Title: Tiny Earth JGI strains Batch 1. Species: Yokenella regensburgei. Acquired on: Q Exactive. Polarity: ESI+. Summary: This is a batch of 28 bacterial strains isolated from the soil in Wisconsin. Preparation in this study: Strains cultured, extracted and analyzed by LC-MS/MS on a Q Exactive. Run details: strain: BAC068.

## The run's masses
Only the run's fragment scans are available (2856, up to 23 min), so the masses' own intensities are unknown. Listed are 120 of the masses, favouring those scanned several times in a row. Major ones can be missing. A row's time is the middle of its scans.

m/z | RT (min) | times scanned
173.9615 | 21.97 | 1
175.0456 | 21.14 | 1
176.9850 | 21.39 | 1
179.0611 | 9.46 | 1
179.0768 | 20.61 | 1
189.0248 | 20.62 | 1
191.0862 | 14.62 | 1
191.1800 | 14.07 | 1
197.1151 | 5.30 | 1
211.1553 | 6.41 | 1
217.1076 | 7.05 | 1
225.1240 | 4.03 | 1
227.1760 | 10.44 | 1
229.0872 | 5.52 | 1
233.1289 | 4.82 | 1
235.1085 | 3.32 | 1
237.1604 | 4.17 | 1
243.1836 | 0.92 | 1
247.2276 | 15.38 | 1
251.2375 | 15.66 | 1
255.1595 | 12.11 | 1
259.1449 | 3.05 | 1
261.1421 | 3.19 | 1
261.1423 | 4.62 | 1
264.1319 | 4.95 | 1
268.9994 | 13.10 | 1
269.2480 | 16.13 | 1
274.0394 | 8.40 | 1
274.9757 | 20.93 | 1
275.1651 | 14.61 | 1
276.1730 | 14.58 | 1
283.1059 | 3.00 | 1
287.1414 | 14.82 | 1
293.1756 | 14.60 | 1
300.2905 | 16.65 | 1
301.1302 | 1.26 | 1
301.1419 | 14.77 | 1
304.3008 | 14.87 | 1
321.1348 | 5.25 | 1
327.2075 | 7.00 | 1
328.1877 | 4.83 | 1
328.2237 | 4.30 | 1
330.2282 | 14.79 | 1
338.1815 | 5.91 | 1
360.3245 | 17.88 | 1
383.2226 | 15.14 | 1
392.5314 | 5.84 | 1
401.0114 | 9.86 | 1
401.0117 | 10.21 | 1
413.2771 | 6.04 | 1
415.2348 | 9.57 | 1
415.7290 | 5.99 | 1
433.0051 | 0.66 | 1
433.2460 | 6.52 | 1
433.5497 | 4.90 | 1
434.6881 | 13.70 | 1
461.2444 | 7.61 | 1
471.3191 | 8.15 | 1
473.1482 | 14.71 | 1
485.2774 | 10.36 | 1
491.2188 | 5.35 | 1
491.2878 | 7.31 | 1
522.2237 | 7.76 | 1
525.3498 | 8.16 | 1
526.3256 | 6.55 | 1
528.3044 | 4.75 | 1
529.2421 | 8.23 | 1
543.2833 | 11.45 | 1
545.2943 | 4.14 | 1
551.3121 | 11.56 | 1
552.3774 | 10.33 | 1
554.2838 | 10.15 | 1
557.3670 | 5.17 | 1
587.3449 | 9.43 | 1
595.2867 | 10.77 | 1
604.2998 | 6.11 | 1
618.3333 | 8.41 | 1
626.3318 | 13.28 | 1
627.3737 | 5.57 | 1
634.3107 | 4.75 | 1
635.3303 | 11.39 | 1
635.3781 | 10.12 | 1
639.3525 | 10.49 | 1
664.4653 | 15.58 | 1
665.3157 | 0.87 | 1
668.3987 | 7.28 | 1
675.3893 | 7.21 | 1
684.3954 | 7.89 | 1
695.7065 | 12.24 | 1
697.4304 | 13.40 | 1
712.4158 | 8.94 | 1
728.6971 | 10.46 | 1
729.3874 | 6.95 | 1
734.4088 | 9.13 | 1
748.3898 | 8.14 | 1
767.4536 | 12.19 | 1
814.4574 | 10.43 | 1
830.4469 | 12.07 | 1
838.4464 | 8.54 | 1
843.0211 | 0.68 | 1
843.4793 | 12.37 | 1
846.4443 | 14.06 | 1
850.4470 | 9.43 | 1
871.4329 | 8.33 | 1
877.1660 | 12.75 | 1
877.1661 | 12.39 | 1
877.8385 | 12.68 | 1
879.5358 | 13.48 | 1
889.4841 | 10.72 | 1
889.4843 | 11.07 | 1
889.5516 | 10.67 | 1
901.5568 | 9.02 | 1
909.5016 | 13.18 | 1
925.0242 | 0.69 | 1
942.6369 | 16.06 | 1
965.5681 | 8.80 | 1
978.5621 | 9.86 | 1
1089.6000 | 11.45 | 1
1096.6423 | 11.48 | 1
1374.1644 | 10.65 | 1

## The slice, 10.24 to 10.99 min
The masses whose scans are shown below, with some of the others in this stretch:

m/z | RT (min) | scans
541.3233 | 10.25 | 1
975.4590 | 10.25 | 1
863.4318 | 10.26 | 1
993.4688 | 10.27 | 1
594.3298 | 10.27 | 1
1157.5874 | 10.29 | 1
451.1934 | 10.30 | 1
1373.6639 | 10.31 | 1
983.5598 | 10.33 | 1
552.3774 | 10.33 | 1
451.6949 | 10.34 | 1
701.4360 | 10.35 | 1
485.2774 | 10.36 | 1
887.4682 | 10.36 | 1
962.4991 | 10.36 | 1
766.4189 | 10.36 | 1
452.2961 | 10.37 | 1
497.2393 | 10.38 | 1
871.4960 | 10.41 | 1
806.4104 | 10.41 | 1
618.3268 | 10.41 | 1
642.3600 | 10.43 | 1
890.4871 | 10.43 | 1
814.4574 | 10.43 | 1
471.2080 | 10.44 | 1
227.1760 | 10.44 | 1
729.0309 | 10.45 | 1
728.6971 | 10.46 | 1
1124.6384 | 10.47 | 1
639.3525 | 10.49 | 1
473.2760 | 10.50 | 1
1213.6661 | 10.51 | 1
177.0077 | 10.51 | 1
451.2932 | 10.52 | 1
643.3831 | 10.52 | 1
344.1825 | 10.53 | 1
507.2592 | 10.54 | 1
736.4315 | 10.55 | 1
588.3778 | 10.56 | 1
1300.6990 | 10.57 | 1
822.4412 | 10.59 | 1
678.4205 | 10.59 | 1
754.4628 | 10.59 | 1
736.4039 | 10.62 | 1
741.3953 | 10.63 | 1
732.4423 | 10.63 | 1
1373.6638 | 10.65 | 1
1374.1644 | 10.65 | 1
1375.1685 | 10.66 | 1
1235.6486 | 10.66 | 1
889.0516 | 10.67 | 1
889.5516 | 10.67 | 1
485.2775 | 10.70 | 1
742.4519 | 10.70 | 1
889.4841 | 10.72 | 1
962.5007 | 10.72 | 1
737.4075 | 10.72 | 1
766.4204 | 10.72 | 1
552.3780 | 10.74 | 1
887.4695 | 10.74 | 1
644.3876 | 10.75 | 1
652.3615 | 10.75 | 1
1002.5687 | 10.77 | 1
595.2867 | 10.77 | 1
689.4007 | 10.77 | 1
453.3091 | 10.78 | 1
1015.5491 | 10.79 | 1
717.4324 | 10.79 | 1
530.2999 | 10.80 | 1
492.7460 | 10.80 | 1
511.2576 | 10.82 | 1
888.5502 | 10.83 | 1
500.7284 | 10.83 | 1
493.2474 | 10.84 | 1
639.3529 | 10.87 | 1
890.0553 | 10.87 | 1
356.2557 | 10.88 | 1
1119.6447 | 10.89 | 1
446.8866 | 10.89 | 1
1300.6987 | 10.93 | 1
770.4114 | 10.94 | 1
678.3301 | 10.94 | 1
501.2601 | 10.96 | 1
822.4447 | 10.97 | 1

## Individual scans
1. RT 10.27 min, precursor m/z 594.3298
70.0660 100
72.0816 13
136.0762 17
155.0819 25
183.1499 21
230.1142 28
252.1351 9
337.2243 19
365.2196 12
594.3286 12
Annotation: Low-mass fragments fit 155.0819 C7H11N2O2+, 136.0762 C8H10NO+. Formula: undetermined. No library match.

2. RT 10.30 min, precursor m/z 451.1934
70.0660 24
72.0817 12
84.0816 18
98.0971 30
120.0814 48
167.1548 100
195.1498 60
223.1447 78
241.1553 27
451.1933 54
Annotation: Tentative formulas, best first: C18H31N2O11+ 0.76. Under C18H31N2O11+: fragment formulas: 241.1553 C12H21N2O3+, 223.1447 C12H19N2O2+, 195.1498 C11H19N2O+, 167.1548 C10H19N2+, 120.0814 C8H10N+, 98.0971 C6H12N+, 84.0816 C5H10N+, 72.0817 C4H10N+, 70.0660 C4H8N+. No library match.

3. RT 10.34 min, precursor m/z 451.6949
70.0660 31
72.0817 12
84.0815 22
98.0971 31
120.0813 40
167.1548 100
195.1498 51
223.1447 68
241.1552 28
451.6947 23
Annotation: Low-mass fragments fit 167.1548 C10H19N2+, 120.0813 C8H10N+, 98.0971 C6H12N+, 84.0815 C5H10N+. Formula: undetermined. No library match.

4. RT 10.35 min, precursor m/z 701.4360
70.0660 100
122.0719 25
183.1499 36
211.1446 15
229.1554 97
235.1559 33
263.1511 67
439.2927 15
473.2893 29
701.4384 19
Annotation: Ion C35H57N8O7+, likely [M+H]+ of C35H56N8O7; structure open. (p = 0.73).
Fragment ions: 70.0660: C4H8N+; 122.0719: C6H8N3+; 183.1499: C10H19N2O+; 211.1446: C11H19N2O2+; 229.1554: C11H21N2O3+; 235.1559: C12H19N4O+; 263.1511: C13H19N4O2+; 439.2927: C22H39N4O5+; 473.2893: C24H37N6O4+; 701.4384: C35H57N8O7+ (precursor)

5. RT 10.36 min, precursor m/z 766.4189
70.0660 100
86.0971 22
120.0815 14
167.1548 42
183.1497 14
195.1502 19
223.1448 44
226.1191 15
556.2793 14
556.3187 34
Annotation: Low-mass fragments fit 167.1548 C10H19N2+, 120.0815 C8H10N+, 86.0971 C5H12N+. Formula: undetermined. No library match.

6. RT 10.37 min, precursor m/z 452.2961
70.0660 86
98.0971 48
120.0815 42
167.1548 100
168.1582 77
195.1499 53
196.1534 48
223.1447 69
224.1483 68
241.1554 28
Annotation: Low-mass fragments fit 167.1548 C10H19N2+, 120.0815 C8H10N+, 98.0971 C6H12N+. Formula: undetermined. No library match.

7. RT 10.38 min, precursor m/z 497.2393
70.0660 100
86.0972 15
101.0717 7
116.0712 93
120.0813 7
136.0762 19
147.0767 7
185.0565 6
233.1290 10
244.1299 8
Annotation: Ion formula probably C24H34N4NaO6+. This ion alone may not settle the call. (p = 0.66).
Fragment ions: 70.0660: C4H8N+; 86.0972: C5H12N+; 101.0717: C4H9N2O+; 116.0712: C5H10NO2+; 120.0813: C8H10N+; 136.0762: C8H10NO+; 147.0767: C5H11N2O3+; 185.0565: C7H9N2O4+; 233.1290: C13H17N2O2+; 244.1299: C10H18N3O4+

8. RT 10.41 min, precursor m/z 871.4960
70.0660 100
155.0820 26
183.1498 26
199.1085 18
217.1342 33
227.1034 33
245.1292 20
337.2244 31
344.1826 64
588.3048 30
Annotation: Ion C43H67N8O11+, likely [M+H]+ of C43H66N8O11; structure open. (p = 0.83).
Fragment ions: 70.0660: C4H8N+; 155.0820: C7H11N2O2+; 183.1498: C10H19N2O+; 199.1085: C9H15N2O3+; 217.1342: C13H17N2O+; 227.1034: C10H15N2O4+; 245.1292: C14H17N2O2+; 344.1826: C15H26N3O6+; 588.3048: C29H42N5O8+

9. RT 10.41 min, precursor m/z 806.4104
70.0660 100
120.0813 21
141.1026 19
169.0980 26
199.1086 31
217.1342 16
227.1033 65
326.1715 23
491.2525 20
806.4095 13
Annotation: Tentatively CC(N)C(=O)N1CCCC1C(=O)NC(Cc1ccccc1)C(=O)N1CCCC1C(=O)NC(CCC(=O)O)C(=O)NC(C(=O)NC(Cc1ccccc1)C(=O)O)C(C)C or a related isomer (C41H55N7O10, [M+H]+). (p = 0.69). Likely class: Carboxylic acids and derivatives.
Fragment ions: 70.0660: C4H8N+; 120.0813: C8H10N+; 141.1026: C7H13N2O+; 169.0980: C8H13N2O2+; 199.1086: C9H15N2O3+; 217.1342: C13H17N2O+; 227.1033: C10H15N2O4+; 326.1715: C15H24N3O5+; 491.2525: C24H35N4O7+; 806.4095: C41H56N7O10+ (precursor)

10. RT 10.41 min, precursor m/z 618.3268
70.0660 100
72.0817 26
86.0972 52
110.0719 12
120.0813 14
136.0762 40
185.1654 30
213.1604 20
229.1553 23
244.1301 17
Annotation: Ion formula probably C29H44N7O8+. The call may need more than this one scan. (p = 0.60).
Fragment ions: 70.0660: C4H8N+; 72.0817: C4H10N+; 86.0972: C5H12N+; 110.0719: C5H8N3+; 120.0813: C8H10N+; 136.0762: C8H10NO+; 185.1654: C10H21N2O+; 213.1604: C11H21N2O2+; 229.1553: C11H21N2O3+; 244.1301: C10H18N3O4+
Ranked candidates for C29H43N7O8 [M+H]+: NCC(=O)N1CCCC1C(=O)N1CCCC1C(=O)N1CCCC1C(=O)N1CCCC1C(=O)N1CCCC1C(=O)NCC(=O)O (in silico) 11%; something else 89%

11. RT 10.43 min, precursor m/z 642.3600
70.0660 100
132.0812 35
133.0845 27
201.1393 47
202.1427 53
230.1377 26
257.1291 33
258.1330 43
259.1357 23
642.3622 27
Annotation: Low-mass fragments fit 132.0812 C9H10N+. Formula: undetermined. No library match.

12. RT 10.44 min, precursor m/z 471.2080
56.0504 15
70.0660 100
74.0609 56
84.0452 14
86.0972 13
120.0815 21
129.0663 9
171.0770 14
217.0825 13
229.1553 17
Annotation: Low-mass fragments fit 171.0770 C7H11N2O3+, 129.0663 C5H9N2O2+, 120.0815 C8H10N+, 86.0972 C5H12N+, 84.0452 C4H6NO+. Formula: undetermined. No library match.

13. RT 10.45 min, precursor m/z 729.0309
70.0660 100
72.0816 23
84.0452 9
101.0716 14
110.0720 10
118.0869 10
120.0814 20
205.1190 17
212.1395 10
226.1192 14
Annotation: Low-mass fragments fit 120.0814 C8H10N+, 118.0869 C5H12NO2+, 110.0720 C5H8N3+, 101.0716 C4H9N2O+, 84.0452 C4H6NO+. Formula: undetermined. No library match.

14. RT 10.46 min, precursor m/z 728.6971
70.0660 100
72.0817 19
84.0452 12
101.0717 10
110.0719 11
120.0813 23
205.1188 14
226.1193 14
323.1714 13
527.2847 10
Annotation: Low-mass fragments fit 120.0813 C8H10N+, 110.0719 C5H8N3+, 101.0717 C4H9N2O+, 84.0452 C4H6NO+. Formula: undetermined. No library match.

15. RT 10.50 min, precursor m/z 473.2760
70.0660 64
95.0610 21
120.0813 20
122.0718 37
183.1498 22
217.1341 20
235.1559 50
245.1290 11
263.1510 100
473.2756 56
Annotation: Ion C25H37N4O5+, likely [M+H]+ of C25H36N4O5; structure open. (p = 0.90). Likely class: Polypeptides.
Fragment ions: 70.0660: C4H8N+; 95.0610: C5H7N2+; 120.0813: C8H10N+; 122.0718: C6H8N3+; 183.1498: C10H19N2O+; 217.1341: C13H17N2O+; 235.1559: C12H19N4O+; 245.1290: C14H17N2O2+; 263.1510: C13H19N4O2+; 473.2756: C25H37N4O5+ (precursor)
Ranked candidates for C25H36N4O5 [M+H]+: CCC(C)C(NC(=O)C1CCCN1C(=O)C(Cc1ccccc1)NC(=O)C1CCCN1)C(=O)O (in silico) 10%; CC(C)CC(NC(=O)C1CCCN1C(=O)C(Cc1ccccc1)NC(=O)C1CCCN1)C(=O)O (in silico) 3%; something else 87%

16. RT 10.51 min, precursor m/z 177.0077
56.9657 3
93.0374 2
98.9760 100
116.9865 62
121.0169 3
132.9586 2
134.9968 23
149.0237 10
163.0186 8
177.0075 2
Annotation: Probably not a sample metabolite as such: calcium adduct ion, CaC4H9O5+. (p = 0.91)

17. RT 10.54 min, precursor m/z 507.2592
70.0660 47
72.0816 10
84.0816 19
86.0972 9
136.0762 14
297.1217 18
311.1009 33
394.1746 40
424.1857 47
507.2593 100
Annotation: Ion C26H36N4NaO5+, likely [M+Na]+ of C26H36N4O5; structure open. (p = 0.86). Likely class: Carboxylic acids and derivatives. This ion alone may not settle the call.
Fragment ions: 70.0660: C4H8N+; 72.0816: C4H10N+; 84.0816: C5H10N+; 86.0972: C5H12N+; 136.0762: C8H10NO+; 297.1217: C15H18N2NaO3+; 311.1009: C15H16N2NaO4+; 394.1746: C20H25N3NaO4+; 424.1857: C21H27N3NaO5+; 507.2593: C26H36N4NaO5+ (precursor)

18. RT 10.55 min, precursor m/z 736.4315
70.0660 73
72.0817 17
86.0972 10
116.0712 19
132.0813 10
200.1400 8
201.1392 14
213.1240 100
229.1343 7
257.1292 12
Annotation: Low-mass fragments fit 132.0813 C9H10N+, 116.0712 C5H10NO2+, 86.0972 C5H12N+. Formula: undetermined. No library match.

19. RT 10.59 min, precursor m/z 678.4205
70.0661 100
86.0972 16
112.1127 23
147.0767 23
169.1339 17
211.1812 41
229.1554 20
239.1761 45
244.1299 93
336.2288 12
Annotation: Ion formula probably C33H56N7O8+. (p = 0.65).
Fragment ions: 70.0661: C4H8N+; 86.0972: C5H12N+; 112.1127: C7H14N+; 147.0767: C5H11N2O3+; 169.1339: C9H17N2O+; 211.1812: C12H23N2O+; 229.1554: C11H21N2O3+; 239.1761: C13H23N2O2+; 244.1299: C10H18N3O4+; 336.2288: C18H30N3O3+

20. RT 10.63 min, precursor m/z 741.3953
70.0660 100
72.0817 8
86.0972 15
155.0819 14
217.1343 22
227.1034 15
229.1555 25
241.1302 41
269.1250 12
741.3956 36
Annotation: Low-mass fragments fit 155.0819 C7H11N2O2+, 86.0972 C5H12N+. Formula: undetermined. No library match.

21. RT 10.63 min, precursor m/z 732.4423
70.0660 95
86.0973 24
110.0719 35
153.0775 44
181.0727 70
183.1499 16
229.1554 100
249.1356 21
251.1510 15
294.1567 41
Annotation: Ion formula probably C35H58N9O8+. (p = 0.65).
Fragment ions: 70.0660: C4H8N+; 86.0973: C5H12N+; 110.0719: C5H8N3+; 153.0775: C6H9N4O+; 181.0727: C7H9N4O2+; 183.1499: C10H19N2O+; 229.1554: C11H21N2O3+; 249.1356: C12H17N4O2+; 251.1510: C12H19N4O2+

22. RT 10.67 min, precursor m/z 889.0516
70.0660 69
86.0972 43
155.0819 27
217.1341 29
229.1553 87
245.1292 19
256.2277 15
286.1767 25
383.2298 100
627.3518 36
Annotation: Low-mass fragments fit 155.0819 C7H11N2O2+, 86.0972 C5H12N+. Formula: undetermined. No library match.

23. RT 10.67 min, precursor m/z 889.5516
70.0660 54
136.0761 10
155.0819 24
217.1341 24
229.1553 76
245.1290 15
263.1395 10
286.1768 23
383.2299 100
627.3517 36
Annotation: Low-mass fragments fit 155.0819 C7H11N2O2+, 136.0761 C8H10NO+. Formula: undetermined. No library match.

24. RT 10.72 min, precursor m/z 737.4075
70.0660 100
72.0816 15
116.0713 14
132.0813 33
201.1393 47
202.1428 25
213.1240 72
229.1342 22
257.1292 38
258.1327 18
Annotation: Low-mass fragments fit 132.0813 C9H10N+, 116.0713 C5H10NO2+. Formula: undetermined. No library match.

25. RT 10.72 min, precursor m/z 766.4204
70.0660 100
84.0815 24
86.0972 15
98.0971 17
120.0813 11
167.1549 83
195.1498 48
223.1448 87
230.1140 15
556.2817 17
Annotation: Low-mass fragments fit 167.1549 C10H19N2+, 120.0813 C8H10N+, 98.0971 C6H12N+, 86.0972 C5H12N+, 84.0815 C5H10N+. Formula: undetermined. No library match.

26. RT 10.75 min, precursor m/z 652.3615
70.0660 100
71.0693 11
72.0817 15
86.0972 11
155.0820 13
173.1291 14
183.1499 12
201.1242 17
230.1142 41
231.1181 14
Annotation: Low-mass fragments fit 173.1291 C8H17N2O2+, 155.0820 C7H11N2O2+, 86.0972 C5H12N+. Formula: undetermined. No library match.

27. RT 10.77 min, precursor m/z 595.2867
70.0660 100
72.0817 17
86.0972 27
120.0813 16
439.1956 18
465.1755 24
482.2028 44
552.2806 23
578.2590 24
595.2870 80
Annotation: Ion C28H40N6NaO7+, likely [M+Na]+ of C28H40N6O7; structure open. This ion alone may not settle the call. (p = 0.87).
Fragment ions: 70.0660: C4H8N+; 72.0817: C4H10N+; 86.0972: C5H12N+; 120.0813: C8H10N+; 465.1755: C22H26N4NaO6+; 482.2028: C22H29N5NaO6+; 552.2806: C27H39N5NaO6+; 578.2590: C28H37N5NaO7+; 595.2870: C28H40N6NaO7+ (precursor)

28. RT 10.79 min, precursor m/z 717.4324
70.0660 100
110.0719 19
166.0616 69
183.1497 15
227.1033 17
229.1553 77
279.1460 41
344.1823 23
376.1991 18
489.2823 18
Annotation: Ion C35H57N8O8+, likely [M+H]+ of C35H56N8O8; structure open. (p = 0.84).
Fragment ions: 70.0660: C4H8N+; 110.0719: C5H8N3+; 166.0616: C7H8N3O2+; 183.1497: C10H19N2O+; 227.1033: C10H15N2O4+; 229.1553: C11H21N2O3+; 279.1460: C13H19N4O3+; 344.1823: C15H26N3O6+; 489.2823: C21H39N5O8+•

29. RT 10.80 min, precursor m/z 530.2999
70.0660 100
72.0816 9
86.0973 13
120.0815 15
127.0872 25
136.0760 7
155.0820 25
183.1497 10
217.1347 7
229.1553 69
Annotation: Tentatively CCC(C)C(NC(=O)C1CCCN1C(=O)CNC(=O)C1CCCN1C(=O)C(N)Cc1ccccc1)C(=O)O or a related isomer (C27H39N5O6, [M+H]+). (p = 0.53). Likely class: Polypeptides.
Fragment ions: 70.0660: C4H8N+; 72.0816: C4H10N+; 86.0973: C5H12N+; 120.0815: C8H10N+; 127.0872: C6H11N2O+; 136.0760: C8H10NO+; 155.0820: C7H11N2O2+; 183.1497: C10H19N2O+; 217.1347: C13H17N2O+; 229.1553: C11H21N2O3+
Ranked candidates for C27H39N5O6 [M+H]+: CCC(C)C(NC(=O)C1CCCN1C(=O)CNC(=O)C1CCCN1C(=O)C(N)Cc1ccccc1)C(=O)O 23%; CC(C)CC(NC(=O)C1CCCN1C(=O)CNC(=O)C1CCCN1C(=O)C(N)Cc1ccccc1)C(=O)O (in silico) 4%; something else 73%

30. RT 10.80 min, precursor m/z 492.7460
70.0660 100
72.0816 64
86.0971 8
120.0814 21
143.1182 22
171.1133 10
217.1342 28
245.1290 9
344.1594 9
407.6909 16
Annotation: Low-mass fragments fit 171.1133 C8H15N2O2+, 143.1182 C7H15N2O+, 120.0814 C8H10N+, 86.0971 C5H12N+. Formula: undetermined. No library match.

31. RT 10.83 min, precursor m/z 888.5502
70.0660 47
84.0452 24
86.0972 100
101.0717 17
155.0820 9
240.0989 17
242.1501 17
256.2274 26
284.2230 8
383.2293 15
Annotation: Low-mass fragments fit 155.0820 C7H11N2O2+, 101.0717 C4H9N2O+, 86.0972 C5H12N+, 84.0452 C4H6NO+. Formula: undetermined. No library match.

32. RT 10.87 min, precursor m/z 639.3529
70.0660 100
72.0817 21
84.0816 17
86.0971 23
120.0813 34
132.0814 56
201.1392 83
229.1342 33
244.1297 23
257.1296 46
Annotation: Ion C33H47N6O7+, likely [M+H]+ of C33H46N6O7; structure open. (p = 0.88).
Fragment ions: 70.0660: C4H8N+; 72.0817: C4H10N+; 84.0816: C5H10N+; 86.0971: C5H12N+; 120.0813: C8H10N+; 132.0814: C9H10N+; 201.1392: C13H17N2+; 229.1342: C14H17N2O+; 244.1297: C10H18N3O4+; 257.1296: C15H17N2O2+

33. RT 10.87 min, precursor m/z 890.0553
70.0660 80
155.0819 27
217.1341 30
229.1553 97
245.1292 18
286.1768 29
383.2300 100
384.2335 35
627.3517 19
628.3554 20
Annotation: Low-mass fragments fit 155.0819 C7H11N2O2+. Formula: undetermined. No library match.

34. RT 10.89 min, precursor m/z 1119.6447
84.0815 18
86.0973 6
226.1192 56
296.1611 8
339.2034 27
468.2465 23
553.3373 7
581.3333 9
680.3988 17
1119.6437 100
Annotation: Low-mass fragments fit 84.0815 C5H10N+. Formula: undetermined. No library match.

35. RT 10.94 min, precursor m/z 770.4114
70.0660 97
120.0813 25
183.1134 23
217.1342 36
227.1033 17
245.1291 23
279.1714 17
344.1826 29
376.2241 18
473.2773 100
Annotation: Ion C38H56N7O10+, likely [M+H]+ of C38H55N7O10; structure open. This scan alone may not settle the call. (p = 0.88).
Fragment ions: 70.0660: C4H8N+; 120.0813: C8H10N+; 183.1134: C9H15N2O2+; 217.1342: C13H17N2O+; 227.1033: C10H15N2O4+; 245.1291: C14H17N2O2+; 279.1714: C15H23N2O3+; 344.1826: C15H26N3O6+; 376.2241: C20H30N3O4+

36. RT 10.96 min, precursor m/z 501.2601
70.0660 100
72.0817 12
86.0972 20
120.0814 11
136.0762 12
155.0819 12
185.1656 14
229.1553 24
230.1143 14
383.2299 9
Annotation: Low-mass fragments fit 155.0819 C7H11N2O2+, 136.0762 C8H10NO+, 120.0814 C8H10N+, 86.0972 C5H12N+. Formula: undetermined. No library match.

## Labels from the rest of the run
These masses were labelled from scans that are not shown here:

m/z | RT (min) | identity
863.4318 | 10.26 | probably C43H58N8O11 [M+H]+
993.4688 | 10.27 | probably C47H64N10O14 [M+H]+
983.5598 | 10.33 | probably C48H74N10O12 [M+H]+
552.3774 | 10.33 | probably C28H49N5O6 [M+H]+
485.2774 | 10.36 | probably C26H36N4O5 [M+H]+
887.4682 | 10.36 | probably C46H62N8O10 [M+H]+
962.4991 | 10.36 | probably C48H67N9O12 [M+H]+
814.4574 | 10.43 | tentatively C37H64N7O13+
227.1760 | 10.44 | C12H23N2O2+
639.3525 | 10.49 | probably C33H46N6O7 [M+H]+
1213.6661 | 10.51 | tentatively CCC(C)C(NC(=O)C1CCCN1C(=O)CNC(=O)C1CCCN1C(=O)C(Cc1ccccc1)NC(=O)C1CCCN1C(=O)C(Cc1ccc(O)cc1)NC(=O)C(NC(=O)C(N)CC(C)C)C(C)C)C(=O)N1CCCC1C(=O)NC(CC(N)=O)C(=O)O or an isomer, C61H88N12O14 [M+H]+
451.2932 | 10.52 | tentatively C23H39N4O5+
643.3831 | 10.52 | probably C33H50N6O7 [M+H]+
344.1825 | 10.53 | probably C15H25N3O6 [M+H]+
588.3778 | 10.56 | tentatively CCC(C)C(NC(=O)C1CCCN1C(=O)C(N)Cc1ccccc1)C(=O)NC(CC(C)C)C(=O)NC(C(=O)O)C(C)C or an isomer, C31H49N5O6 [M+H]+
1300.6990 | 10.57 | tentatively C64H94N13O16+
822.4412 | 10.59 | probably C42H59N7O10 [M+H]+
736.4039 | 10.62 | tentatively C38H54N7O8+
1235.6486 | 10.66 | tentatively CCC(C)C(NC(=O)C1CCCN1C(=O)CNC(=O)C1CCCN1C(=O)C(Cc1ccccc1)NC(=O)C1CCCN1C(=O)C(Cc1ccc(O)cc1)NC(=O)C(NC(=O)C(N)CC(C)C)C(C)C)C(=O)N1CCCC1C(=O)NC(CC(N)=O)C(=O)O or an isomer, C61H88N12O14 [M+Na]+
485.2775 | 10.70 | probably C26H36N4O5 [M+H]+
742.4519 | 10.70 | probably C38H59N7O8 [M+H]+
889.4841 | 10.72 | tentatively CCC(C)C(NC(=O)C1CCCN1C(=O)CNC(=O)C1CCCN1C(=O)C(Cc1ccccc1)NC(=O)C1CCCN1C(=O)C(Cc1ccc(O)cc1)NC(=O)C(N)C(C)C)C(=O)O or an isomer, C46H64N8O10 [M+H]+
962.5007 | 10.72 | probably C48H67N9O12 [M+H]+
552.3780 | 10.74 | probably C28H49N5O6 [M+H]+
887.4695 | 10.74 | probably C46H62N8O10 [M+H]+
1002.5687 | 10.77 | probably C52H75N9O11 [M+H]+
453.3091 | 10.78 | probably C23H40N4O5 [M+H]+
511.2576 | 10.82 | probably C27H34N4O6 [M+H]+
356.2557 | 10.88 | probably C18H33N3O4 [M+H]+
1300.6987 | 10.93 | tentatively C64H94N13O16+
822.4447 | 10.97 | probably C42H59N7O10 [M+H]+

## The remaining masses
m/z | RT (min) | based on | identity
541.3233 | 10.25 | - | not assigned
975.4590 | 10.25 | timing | probably [M+H-H2O]+ of the molecule that gives 993.4688 (C47H64N10O14)
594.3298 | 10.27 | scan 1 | not assigned
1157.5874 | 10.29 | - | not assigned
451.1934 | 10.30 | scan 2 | not assigned
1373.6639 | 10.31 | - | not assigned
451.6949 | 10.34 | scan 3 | not assigned
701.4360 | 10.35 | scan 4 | probably C35H56N8O7 [M+H]+
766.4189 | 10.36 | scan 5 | not assigned
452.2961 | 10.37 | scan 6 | not assigned
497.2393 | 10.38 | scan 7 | tentatively C24H34N4NaO6+
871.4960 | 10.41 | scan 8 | probably C43H66N8O11 [M+H]+
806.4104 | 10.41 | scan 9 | tentatively CC(N)C(=O)N1CCCC1C(=O)NC(Cc1ccccc1)C(=O)N1CCCC1C(=O)NC(CCC(=O)O)C(=O)NC(C(=O)NC(Cc1ccccc1)C(=O)O)C(C)C or an isomer, C41H55N7O10 [M+H]+
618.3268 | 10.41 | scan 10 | tentatively C29H44N7O8+
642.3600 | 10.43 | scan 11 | not assigned
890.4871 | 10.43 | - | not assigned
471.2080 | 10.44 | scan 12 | not assigned
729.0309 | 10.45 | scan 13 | not assigned
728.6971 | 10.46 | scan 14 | not assigned
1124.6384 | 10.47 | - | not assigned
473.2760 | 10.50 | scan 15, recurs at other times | probably C25H36N4O5 [M+H]+ (perhaps background, or a peak's tail)
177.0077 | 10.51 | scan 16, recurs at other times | probably a calcium adduct ion (perhaps background, or a peak's tail)
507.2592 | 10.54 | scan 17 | probably C26H36N4O5 [M+Na]+
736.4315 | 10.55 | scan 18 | not assigned
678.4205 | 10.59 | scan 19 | tentatively C33H56N7O8+
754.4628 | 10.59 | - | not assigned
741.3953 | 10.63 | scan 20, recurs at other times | not assigned (perhaps background, or a peak's tail)
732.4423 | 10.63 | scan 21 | tentatively C35H58N9O8+
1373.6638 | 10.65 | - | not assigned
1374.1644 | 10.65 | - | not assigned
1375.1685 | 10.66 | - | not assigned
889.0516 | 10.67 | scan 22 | not assigned
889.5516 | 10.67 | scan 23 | not assigned
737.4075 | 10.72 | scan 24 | not assigned
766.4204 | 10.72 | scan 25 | not assigned
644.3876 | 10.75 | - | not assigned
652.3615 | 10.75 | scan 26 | not assigned
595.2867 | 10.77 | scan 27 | probably C28H40N6O7 [M+Na]+
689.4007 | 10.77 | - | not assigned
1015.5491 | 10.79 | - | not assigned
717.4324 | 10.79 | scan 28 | probably C35H56N8O8 [M+H]+
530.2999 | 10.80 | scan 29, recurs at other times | tentatively CCC(C)C(NC(=O)C1CCCN1C(=O)CNC(=O)C1CCCN1C(=O)C(N)Cc1ccccc1)C(=O)O or an isomer, C27H39N5O6 [M+H]+ (perhaps background, or a peak's tail)
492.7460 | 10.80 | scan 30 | not assigned
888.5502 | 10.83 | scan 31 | not assigned
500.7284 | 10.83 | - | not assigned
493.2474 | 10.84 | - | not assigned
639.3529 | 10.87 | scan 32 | probably C33H46N6O7 [M+H]+
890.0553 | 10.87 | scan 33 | not assigned
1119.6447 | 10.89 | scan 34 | not assigned
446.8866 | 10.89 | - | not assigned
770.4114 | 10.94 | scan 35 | probably C38H55N7O10 [M+H]+
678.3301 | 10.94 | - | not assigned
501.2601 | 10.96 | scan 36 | not assigned

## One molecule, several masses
- At 10.27 min, 2 masses probably come from one molecule, C47H64N10O14: 993.4688 [M+H]+ and 975.4590 [M+H-H2O]+.